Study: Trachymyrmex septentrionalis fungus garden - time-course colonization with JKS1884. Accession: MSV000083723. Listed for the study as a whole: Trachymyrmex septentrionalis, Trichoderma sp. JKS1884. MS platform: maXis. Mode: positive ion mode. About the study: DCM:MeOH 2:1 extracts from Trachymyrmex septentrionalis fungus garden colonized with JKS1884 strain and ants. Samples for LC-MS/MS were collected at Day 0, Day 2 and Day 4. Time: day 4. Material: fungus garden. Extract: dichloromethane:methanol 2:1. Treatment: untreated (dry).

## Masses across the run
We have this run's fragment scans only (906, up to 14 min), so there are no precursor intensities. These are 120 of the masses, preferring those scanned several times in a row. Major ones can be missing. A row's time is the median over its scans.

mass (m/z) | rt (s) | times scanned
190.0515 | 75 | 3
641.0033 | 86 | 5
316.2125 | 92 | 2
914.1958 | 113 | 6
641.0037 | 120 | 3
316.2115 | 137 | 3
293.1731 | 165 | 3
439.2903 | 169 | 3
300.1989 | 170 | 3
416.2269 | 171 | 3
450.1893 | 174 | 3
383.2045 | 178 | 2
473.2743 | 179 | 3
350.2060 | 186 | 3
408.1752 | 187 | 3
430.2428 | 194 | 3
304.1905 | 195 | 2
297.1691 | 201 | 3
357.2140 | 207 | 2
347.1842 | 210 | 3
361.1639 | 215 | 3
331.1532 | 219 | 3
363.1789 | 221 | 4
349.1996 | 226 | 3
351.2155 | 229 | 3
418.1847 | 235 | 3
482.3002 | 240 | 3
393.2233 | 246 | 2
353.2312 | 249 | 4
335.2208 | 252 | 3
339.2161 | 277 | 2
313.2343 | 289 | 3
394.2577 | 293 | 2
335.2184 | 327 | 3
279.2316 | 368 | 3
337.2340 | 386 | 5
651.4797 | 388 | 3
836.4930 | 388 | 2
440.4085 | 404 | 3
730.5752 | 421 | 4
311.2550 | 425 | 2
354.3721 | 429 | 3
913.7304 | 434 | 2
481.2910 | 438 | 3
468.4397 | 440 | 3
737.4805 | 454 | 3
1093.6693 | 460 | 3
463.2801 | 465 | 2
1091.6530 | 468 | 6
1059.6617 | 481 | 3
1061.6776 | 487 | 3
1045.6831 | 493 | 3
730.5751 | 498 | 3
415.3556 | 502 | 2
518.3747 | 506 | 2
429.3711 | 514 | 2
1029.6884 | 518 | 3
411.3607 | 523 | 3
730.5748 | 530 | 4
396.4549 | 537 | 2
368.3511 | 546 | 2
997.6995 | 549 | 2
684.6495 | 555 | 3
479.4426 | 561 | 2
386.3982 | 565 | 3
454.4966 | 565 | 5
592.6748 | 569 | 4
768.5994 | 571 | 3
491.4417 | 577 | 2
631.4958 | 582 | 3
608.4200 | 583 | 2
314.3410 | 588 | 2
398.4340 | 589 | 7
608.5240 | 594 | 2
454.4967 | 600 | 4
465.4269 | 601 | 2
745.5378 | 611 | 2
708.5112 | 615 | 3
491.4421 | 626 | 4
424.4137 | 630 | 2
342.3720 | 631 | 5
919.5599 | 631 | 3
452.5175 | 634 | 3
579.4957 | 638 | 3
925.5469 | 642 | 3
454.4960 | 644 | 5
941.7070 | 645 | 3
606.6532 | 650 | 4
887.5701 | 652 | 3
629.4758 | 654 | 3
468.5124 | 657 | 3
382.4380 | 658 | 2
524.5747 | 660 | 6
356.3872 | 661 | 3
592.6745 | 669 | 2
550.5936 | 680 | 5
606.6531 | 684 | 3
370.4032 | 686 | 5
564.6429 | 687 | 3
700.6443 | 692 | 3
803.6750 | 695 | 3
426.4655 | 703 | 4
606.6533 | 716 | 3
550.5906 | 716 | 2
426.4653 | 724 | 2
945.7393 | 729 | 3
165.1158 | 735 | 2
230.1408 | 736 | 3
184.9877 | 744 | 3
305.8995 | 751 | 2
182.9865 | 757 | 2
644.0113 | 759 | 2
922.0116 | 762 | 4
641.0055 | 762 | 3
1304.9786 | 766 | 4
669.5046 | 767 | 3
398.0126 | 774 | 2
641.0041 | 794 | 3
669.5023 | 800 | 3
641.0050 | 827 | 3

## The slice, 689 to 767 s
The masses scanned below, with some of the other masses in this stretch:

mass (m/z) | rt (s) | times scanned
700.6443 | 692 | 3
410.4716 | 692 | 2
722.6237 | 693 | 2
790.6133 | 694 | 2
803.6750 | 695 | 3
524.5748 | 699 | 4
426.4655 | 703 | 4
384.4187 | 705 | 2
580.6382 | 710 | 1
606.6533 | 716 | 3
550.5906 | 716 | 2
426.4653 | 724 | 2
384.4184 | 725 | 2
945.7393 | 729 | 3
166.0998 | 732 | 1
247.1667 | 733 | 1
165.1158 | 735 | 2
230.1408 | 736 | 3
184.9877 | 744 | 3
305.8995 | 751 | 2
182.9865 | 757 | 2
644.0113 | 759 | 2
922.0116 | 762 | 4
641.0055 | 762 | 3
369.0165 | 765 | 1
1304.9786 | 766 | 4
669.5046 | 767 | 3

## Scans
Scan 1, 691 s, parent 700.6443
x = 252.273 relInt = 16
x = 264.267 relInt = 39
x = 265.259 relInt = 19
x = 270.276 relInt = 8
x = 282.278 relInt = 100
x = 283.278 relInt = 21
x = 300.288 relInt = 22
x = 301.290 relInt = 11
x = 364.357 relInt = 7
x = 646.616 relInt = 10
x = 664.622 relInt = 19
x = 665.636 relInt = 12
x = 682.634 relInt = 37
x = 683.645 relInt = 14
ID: The ion is C42H86NO6+. This scan alone may not settle the call.

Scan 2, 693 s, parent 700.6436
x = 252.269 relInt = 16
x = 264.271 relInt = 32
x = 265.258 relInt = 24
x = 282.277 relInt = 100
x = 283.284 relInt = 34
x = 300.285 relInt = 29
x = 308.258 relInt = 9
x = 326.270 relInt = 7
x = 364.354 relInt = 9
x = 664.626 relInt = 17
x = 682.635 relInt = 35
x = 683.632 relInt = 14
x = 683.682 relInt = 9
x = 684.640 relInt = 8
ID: C42H86NO6+; most likely C42H85NO6 as [M+H]+. No structure assigned.

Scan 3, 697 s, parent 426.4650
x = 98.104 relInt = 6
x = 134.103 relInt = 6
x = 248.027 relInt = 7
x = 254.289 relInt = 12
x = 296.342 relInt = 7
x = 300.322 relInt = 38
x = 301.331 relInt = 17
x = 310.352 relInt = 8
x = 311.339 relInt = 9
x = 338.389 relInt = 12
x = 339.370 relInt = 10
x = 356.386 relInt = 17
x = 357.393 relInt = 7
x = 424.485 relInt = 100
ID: Tentative composition C28H60NO+. This scan alone may not settle the call. Much of the strong signal is not assigned to this ion.

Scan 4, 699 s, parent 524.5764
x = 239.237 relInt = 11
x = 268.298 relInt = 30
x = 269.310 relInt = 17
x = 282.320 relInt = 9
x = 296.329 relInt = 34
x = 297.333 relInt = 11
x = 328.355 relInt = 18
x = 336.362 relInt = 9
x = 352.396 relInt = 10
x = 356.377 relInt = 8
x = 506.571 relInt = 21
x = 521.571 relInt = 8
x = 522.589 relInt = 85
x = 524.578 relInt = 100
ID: Tentative composition C35H74NO+. This scan alone may not settle the call.

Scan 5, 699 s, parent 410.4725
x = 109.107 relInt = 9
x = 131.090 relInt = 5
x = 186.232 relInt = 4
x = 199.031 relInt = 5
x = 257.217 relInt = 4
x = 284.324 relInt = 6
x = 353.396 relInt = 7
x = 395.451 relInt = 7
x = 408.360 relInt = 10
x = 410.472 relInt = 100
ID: Tentative composition C28H60N+. This scan alone may not settle the call.

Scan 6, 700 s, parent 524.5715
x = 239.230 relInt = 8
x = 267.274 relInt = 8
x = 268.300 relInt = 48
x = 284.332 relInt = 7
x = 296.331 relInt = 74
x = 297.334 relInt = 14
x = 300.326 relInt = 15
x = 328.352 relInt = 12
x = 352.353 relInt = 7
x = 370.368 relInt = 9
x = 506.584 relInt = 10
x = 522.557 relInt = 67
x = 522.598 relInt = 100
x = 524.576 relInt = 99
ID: Tentative composition C35H74NO+. This scan alone may not settle the call.

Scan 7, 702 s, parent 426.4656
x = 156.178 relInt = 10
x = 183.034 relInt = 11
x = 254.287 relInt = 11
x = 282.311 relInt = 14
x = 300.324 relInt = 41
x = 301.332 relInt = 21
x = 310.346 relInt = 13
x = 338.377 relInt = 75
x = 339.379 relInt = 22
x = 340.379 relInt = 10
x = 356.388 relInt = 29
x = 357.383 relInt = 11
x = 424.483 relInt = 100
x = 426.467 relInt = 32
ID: Tentative composition C28H60NO+. This scan alone may not settle the call.

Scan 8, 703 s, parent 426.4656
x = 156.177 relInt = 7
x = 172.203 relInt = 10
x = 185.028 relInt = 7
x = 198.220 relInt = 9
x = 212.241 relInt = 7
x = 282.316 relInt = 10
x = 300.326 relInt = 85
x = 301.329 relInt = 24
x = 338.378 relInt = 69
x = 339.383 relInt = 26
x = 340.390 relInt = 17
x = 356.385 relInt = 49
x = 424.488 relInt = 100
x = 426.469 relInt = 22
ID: Tentative composition C28H60NO+. This scan alone may not settle the call.

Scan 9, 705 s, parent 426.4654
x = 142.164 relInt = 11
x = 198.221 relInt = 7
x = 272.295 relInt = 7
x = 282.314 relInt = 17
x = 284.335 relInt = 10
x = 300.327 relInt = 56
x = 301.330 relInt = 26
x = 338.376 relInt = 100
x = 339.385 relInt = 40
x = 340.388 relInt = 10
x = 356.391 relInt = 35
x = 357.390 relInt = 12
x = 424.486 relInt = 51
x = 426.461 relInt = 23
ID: Tentative composition C28H60NO+. This scan alone may not settle the call.

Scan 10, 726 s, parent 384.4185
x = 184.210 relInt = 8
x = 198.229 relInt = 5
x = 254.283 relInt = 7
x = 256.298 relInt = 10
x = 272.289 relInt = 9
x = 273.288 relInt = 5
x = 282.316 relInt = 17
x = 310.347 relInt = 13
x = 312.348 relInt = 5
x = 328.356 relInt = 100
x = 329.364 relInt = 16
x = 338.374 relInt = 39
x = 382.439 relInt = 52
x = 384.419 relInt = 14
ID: The ion is C25H54NO+. This scan alone may not settle the call.

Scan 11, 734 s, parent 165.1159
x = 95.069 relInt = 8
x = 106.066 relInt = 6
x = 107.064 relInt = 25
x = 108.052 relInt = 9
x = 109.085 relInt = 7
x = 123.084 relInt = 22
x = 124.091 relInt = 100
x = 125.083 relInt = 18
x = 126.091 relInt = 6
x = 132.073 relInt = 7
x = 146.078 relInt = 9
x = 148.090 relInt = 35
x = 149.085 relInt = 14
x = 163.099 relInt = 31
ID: Neutral losses: NH3 to 148.090. Small ions: 106.066 C7H8N+.

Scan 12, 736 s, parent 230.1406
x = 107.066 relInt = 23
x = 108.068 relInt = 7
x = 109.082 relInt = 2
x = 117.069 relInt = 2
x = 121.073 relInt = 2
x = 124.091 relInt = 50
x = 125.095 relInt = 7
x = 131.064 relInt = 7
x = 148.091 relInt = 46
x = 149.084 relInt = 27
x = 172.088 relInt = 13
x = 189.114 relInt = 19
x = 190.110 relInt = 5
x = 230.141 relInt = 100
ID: The ion is C12H16N5+. This scan alone may not settle the call.

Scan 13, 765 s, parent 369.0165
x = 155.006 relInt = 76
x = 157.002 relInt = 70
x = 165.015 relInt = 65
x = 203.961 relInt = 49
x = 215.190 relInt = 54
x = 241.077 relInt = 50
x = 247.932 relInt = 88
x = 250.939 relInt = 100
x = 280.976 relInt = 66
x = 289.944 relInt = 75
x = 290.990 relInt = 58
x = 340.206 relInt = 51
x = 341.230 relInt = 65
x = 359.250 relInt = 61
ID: Tentative composition C12H16KN2O5P2+. This scan alone may not settle the call.

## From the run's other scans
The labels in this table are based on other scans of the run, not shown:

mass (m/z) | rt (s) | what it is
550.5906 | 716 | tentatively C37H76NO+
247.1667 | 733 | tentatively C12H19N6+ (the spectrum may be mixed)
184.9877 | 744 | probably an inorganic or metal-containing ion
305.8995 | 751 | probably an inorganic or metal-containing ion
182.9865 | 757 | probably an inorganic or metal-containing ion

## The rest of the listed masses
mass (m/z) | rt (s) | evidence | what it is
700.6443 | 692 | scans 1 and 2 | probably C42H85NO6 [M+H]+
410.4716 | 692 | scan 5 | tentatively C28H60N+
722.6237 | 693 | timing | probably [M+Na]+ of the molecule that gives 700.6443 (C42H85NO6)
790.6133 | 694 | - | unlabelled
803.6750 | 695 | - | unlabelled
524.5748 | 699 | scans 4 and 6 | tentatively C35H74NO+
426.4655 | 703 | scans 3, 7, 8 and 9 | tentatively C28H60NO+ (the spectrum may be mixed)
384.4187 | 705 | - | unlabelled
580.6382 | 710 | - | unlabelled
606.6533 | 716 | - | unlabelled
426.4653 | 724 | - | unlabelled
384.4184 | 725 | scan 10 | probably C25H54NO+
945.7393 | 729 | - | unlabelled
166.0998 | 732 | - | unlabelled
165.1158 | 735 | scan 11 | unlabelled
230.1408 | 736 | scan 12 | probably C12H16N5+
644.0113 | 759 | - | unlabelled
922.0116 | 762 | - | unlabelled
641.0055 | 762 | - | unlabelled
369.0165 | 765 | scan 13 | tentatively C12H16KN2O5P2+
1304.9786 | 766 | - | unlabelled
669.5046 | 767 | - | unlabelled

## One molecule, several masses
- At 692 s, 2 masses probably come from one molecule, C42H85NO6: 700.6443 [M+H]+ and 722.6237 [M+Na]+.